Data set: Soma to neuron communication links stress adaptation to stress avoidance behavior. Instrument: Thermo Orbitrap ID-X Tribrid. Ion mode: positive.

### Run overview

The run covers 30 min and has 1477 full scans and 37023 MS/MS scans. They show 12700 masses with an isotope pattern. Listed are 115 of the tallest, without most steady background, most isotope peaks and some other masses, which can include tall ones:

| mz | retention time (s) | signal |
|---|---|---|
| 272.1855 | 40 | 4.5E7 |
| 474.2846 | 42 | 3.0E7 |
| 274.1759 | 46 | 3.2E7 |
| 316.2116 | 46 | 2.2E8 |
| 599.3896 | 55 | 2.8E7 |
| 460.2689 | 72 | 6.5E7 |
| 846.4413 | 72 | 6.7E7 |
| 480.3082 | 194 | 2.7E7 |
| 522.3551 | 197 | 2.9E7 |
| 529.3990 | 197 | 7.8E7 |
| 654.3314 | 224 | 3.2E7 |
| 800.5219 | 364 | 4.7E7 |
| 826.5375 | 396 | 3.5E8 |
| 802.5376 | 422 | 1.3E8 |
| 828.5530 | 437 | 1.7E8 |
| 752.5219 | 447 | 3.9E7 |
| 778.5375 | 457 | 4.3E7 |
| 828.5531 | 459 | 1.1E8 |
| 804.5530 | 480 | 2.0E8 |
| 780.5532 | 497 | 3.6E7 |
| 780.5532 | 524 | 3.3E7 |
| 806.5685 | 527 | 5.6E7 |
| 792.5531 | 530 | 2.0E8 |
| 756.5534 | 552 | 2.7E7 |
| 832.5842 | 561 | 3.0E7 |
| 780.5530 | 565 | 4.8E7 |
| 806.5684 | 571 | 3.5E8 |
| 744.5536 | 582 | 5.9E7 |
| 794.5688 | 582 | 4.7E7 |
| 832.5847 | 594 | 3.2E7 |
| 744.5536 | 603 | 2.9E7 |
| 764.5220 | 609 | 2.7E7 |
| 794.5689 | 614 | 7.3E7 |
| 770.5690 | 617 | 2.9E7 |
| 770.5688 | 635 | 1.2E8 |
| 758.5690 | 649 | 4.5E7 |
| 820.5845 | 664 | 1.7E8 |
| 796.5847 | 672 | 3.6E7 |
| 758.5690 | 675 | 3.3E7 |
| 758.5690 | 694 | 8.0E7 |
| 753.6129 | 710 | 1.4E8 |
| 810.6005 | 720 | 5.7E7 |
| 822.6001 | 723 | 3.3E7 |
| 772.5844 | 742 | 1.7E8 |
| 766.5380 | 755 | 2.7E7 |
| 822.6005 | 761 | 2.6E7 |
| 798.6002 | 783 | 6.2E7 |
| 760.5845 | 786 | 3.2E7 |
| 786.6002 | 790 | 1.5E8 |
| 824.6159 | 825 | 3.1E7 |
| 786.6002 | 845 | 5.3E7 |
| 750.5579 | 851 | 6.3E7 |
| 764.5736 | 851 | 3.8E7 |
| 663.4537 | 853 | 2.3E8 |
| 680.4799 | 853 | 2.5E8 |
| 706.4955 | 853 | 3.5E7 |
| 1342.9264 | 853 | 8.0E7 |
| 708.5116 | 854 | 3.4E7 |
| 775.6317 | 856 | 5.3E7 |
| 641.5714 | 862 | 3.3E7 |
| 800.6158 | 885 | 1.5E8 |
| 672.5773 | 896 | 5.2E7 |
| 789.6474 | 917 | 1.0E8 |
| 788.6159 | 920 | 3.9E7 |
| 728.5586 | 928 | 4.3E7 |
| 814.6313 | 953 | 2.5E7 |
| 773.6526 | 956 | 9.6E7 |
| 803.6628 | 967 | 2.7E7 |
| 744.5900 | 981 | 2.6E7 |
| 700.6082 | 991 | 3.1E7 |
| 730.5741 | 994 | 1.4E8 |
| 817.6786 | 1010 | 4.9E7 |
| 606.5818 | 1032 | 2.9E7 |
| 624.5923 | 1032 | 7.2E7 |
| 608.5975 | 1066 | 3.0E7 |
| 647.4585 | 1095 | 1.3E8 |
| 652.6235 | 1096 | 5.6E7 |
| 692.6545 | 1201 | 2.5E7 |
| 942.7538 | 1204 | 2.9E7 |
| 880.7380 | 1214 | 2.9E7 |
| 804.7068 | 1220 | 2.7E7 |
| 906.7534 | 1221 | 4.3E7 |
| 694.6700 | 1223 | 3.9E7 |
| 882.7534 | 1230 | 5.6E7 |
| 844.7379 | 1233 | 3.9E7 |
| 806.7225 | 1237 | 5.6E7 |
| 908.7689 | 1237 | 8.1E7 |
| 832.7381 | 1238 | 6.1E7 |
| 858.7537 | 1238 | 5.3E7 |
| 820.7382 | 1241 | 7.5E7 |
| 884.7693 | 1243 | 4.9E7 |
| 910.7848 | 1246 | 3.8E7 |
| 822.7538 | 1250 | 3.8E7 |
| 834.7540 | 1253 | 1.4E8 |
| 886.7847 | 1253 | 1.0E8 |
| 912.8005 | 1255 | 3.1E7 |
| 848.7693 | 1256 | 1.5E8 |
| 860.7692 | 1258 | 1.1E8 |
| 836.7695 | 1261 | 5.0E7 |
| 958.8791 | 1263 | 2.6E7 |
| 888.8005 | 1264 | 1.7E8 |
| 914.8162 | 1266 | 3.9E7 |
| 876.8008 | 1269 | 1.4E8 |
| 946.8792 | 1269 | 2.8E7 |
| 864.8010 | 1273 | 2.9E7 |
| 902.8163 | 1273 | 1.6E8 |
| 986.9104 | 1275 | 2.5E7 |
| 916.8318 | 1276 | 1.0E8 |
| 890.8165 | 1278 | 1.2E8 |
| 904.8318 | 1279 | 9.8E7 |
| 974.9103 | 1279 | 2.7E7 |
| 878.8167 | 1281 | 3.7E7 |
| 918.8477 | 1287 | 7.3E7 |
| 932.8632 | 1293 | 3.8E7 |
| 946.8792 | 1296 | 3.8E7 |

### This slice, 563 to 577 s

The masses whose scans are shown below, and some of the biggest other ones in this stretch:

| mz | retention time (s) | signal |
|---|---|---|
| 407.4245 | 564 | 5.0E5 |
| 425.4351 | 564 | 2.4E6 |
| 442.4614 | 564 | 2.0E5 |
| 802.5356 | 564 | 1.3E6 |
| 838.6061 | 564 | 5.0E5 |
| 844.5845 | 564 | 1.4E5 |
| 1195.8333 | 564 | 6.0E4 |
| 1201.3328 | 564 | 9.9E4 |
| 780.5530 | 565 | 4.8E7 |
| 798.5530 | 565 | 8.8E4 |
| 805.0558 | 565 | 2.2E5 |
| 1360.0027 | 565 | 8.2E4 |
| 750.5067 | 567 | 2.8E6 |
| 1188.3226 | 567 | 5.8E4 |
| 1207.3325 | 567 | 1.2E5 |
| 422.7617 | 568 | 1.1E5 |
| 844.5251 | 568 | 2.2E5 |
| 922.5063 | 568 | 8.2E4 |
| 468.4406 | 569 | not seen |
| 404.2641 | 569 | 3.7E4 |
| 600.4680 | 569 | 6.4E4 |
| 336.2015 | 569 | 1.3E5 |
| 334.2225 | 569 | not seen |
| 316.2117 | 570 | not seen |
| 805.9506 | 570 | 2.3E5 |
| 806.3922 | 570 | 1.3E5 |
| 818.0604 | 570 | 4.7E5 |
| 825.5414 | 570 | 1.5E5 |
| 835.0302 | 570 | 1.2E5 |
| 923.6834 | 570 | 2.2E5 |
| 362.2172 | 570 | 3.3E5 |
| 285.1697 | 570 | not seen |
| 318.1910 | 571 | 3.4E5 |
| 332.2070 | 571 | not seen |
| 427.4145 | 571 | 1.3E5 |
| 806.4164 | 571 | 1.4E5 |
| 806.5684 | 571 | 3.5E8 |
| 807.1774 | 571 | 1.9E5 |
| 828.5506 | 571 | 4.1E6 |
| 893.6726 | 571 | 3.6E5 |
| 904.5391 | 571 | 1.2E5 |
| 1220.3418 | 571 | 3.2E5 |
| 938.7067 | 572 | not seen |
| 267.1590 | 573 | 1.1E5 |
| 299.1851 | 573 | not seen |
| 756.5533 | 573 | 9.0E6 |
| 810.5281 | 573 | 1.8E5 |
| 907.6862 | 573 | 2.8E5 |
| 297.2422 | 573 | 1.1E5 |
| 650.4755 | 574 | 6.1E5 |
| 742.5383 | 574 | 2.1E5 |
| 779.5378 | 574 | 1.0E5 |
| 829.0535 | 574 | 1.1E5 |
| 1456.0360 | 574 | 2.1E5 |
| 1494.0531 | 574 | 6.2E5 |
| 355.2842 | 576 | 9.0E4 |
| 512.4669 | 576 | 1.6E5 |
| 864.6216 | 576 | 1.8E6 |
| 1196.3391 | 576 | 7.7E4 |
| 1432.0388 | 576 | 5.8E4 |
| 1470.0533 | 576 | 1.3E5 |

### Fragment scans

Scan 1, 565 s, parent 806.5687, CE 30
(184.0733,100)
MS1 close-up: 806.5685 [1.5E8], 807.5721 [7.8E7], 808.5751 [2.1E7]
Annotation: [M+H]+ of PC 38:6, C46H80NO8P. Estimated probability 0.96.
Assigned peaks:
- 184.0733 C5H15NO4P+

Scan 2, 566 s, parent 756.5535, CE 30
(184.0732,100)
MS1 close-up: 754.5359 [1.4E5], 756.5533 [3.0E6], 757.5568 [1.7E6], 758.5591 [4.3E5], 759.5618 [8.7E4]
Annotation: C42H79NO8P+; most likely C42H78NO8P as [M+H]+. No structure assigned. Estimated probability 0.98.
Assigned peaks:
- 184.0732 C5H15NO4P+

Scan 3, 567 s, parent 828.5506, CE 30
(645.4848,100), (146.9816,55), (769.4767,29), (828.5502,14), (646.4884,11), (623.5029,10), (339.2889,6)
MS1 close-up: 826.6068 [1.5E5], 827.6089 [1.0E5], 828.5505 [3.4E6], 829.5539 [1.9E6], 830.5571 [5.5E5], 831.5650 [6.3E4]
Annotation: C46H80NNaO8P+; most likely C46H80NO8P as [M+Na]+. No structure assigned. Estimated probability 0.97.
Assigned peaks:
- 146.9816 C2H5NaO4P+
- 339.2889 C21H39O3+
- 623.5029 C41H67O4+
- 769.4767 C43H71NaO8P+ (loss of C3H9N)
- 828.5502 C46H80NNaO8P+ (precursor)

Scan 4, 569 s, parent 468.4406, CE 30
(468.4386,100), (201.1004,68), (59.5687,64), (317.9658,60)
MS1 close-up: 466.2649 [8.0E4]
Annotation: Ion formula probably C29H58NO3+. A better scan would help confirm this. Much of the strong signal is not assigned to this ion.

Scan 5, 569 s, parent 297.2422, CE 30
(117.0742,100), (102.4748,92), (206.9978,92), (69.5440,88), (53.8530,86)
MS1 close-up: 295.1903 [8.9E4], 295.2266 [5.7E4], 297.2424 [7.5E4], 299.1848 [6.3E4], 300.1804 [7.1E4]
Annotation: Ion formula probably C18H33O3+. A better scan would help confirm this. Much of the strong signal is not assigned to this ion.

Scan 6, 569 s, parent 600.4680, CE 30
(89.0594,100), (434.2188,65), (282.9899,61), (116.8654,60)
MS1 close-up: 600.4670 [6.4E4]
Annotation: Tentatively Polidocanol, CCCCCCCCCCCCOCCOCCOCCOCCOCCOCCOCCOCCOCCO or a related isomer (C30H62O10, [M+NH4]+).

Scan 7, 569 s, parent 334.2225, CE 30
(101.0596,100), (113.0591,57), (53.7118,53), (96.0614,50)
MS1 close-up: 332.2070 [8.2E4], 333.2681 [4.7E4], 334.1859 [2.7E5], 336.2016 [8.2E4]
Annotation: Ion formula probably C16H32NO6+. Estimated probability 0.86.
Assigned peaks:
- 101.0596 C5H9O2+
- 113.0591 C6H9O2+

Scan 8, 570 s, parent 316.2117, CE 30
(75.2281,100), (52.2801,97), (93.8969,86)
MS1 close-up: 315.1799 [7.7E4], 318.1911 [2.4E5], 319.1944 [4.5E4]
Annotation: Ion formula probably C16H30NO5+. A better scan would help confirm this. Much of the strong signal is not assigned to this ion.

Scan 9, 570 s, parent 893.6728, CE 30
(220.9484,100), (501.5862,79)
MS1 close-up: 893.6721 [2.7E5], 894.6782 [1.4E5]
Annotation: Tentatively the lipid PE 46:6 (C51H90NO8P, [M+NH4]+). A better scan would help confirm this. Estimated probability 0.67.

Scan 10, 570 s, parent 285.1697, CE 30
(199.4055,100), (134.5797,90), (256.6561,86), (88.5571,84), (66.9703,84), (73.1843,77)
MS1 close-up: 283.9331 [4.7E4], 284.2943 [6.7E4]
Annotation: Ion formula probably C15H25O5+. This ion alone may not settle the call. Much of the strong signal is not assigned to this ion.

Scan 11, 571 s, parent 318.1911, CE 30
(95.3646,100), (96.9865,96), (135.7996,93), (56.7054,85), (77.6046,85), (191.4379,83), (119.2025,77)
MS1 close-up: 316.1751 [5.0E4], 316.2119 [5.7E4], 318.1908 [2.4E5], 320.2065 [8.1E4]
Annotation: Composition C15H28NO6+; not identified further. A better scan would help confirm this. Much of the strong signal is not assigned to this ion.

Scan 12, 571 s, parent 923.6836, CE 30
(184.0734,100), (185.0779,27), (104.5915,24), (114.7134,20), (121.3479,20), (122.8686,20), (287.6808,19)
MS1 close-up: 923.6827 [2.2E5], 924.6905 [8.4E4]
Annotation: Probably PC 44:6;O, C52H92NO9P, as [M+NH4]+.

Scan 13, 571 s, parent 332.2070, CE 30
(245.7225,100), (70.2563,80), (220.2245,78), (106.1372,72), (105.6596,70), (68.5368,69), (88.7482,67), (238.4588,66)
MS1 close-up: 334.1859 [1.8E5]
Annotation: Ion formula probably C16H30NO6+. A better scan would help confirm this. Much of the strong signal is not assigned to this ion.

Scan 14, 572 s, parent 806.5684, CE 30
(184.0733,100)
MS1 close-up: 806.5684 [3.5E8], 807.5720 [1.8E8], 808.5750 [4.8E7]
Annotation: [M+H]+ of PC 38:6, C46H80NO8P. Estimated probability 0.96.
Assigned peaks:
- 184.0733 C5H15NO4P+

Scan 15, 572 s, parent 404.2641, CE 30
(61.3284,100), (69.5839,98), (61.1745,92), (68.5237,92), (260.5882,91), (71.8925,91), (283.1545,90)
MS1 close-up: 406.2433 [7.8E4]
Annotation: Ion formula probably C20H38NO7+. A better scan would help confirm this. Much of the strong signal is not assigned to this ion.

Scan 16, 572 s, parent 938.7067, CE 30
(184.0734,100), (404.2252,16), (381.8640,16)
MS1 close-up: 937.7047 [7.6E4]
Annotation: Ion formula probably C50H101NO12P+. A better scan would help confirm this. Estimated probability 0.70.
Assigned peaks:
- 184.0734 C5H15NO4P+

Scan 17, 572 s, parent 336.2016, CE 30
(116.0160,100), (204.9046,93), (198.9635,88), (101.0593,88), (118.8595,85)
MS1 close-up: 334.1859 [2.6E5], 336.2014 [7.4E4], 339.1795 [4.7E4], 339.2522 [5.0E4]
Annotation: Ion formula probably C15H30NO7+. This ion alone may not settle the call. Much of the strong signal is not assigned to this ion.

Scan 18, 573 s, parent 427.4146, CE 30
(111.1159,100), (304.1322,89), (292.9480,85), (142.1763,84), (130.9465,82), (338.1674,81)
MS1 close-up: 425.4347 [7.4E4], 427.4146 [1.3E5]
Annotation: Ion formula probably C27H55O3+. A better scan would help confirm this. Much of the strong signal is not assigned to this ion.

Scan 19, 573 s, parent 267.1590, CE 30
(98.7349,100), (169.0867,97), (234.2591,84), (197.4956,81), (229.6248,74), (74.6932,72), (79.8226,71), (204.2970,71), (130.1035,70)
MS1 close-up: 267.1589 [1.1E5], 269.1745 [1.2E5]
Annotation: Ion formula probably C15H23O4+. A better scan would help confirm this. Much of the strong signal is not assigned to this ion.

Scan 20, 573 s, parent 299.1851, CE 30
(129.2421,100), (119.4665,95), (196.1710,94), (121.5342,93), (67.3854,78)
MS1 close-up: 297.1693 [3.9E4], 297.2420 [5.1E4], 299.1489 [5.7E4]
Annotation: Ion formula probably C16H27O5+. This ion alone may not settle the call. Much of the strong signal is not assigned to this ion.

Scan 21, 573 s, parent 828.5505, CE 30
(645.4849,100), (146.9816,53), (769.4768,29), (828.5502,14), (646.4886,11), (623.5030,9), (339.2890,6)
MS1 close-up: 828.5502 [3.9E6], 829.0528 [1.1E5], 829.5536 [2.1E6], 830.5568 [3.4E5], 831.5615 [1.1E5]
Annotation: Composition C46H80NNaO8P+; not identified further. Estimated probability 0.99. Likely class: Glycerophospholipids.
Assigned peaks:
- 146.9816 C2H5NaO4P+
- 339.2890 C21H39O3+
- 623.5030 C41H67O4+
- 769.4768 C43H71NaO8P+ (loss of C3H9N)
- 828.5502 C46H80NNaO8P+ (precursor)

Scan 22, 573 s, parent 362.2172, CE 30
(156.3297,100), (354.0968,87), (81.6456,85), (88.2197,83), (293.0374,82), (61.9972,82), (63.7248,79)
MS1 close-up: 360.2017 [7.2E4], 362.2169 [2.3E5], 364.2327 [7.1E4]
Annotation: Ion formula probably C17H32NO7+. A better scan would help confirm this. Much of the strong signal is not assigned to this ion.

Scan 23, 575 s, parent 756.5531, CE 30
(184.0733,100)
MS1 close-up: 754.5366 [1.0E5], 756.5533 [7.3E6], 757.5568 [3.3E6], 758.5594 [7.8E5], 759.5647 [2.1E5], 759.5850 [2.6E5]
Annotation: C42H79NO8P+; most likely C42H78NO8P as [M+H]+. No structure assigned. Estimated probability 0.93.
Assigned peaks:
- 184.0733 C5H15NO4P+

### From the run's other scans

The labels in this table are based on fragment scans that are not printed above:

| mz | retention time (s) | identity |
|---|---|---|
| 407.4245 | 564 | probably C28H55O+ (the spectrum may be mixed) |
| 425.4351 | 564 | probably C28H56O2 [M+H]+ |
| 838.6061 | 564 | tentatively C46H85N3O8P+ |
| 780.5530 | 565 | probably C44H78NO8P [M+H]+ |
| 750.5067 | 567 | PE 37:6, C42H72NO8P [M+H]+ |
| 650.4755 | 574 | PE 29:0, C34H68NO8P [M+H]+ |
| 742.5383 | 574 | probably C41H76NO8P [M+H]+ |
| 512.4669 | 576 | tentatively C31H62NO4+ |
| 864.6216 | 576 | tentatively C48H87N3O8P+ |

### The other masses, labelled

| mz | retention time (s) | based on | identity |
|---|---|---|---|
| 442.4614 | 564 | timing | probably [M+NH4]+ of the molecule that gives 425.4351 (C28H56O2) |
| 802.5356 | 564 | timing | probably [M+Na]+ of the molecule that gives 780.5530 (C44H78NO8P) |
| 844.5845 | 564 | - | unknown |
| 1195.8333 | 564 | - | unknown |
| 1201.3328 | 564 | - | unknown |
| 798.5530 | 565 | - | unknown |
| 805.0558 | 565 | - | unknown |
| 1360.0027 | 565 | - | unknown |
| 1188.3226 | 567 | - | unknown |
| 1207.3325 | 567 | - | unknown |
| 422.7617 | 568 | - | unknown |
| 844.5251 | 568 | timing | probably [M+K]+ of the molecule that gives 806.5684 (PC 38:6) |
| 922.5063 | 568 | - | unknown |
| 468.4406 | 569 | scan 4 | tentatively C29H58NO3+ (the spectrum may be mixed) (not in the survey scan, so doubtful) |
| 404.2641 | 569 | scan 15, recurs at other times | tentatively C20H38NO7+ (the spectrum may be mixed) (perhaps background, or a peak's tail) |
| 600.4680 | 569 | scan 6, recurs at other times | tentatively Polidocanol or an isomer, C30H62O10 [M+NH4]+, usually a lab contaminant (perhaps background, or a peak's tail) |
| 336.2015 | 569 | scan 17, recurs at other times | tentatively C15H30NO7+ (the spectrum may be mixed) (perhaps background, or a peak's tail) |
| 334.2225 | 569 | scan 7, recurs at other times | tentatively C16H32NO6+ (not in the survey scan, so doubtful) (perhaps background, or a peak's tail) |
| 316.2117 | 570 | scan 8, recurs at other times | tentatively C16H30NO5+ (the spectrum may be mixed) (not in the survey scan, so doubtful) (perhaps background, or a peak's tail) |
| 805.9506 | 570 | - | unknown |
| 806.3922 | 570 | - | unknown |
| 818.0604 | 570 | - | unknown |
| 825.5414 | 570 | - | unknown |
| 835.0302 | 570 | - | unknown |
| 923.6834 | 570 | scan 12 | likely PC 44:6;O, C52H92NO9P [M+NH4]+ |
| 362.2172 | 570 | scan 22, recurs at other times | tentatively C17H32NO7+ (the spectrum may be mixed) (perhaps background, or a peak's tail) |
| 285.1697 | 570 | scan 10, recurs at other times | tentatively C15H25O5+ (the spectrum may be mixed) (not in the survey scan, so doubtful) (perhaps background, or a peak's tail) |
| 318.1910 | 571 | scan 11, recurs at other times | probably C15H28NO6+ (the spectrum may be mixed) (perhaps background, or a peak's tail) |
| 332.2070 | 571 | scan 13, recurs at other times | tentatively C16H30NO6+ (the spectrum may be mixed) (not in the survey scan, so doubtful) (perhaps background, or a peak's tail) |
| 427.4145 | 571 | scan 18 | tentatively C27H55O3+ (the spectrum may be mixed) |
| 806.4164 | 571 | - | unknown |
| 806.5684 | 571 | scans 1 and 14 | PC 38:6, C46H80NO8P [M+H]+ |
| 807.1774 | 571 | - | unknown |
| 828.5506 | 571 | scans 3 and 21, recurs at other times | probably C46H80NO8P [M+Na]+ (perhaps background, or a peak's tail) |
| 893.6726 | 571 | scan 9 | tentatively PE 46:6, C51H90NO8P [M+NH4]+ |
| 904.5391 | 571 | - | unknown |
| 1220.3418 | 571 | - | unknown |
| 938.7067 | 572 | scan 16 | tentatively C50H101NO12P+ (not in the survey scan, so doubtful) |
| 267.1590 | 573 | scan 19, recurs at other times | tentatively C15H23O4+ (the spectrum may be mixed) (perhaps background, or a peak's tail) |
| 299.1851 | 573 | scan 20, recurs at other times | tentatively C16H27O5+ (the spectrum may be mixed) (not in the survey scan, so doubtful) (perhaps background, or a peak's tail) |
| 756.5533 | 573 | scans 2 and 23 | probably C42H78NO8P [M+H]+ |
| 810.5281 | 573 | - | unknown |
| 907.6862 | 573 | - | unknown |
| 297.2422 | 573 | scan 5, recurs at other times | tentatively C18H33O3+ (the spectrum may be mixed) (perhaps background, or a peak's tail) |
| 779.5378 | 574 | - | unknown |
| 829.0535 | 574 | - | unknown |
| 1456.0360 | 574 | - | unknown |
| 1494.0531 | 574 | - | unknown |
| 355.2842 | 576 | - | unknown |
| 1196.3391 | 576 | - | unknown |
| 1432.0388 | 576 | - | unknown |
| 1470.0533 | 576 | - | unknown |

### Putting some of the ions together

- At 564 s, 2 masses probably come from one molecule, C28H56O2: 425.4351 [M+H]+ and 442.4614 [M+NH4]+.
- At 565 s, 2 masses probably come from one molecule, C44H78NO8P: 780.5530 [M+H]+ and 802.5356 [M+Na]+.
- At 571 s, 2 masses probably come from one molecule, PC 38:6 (C46H80NO8P): 806.5684 [M+H]+ and 844.5251 [M+K]+.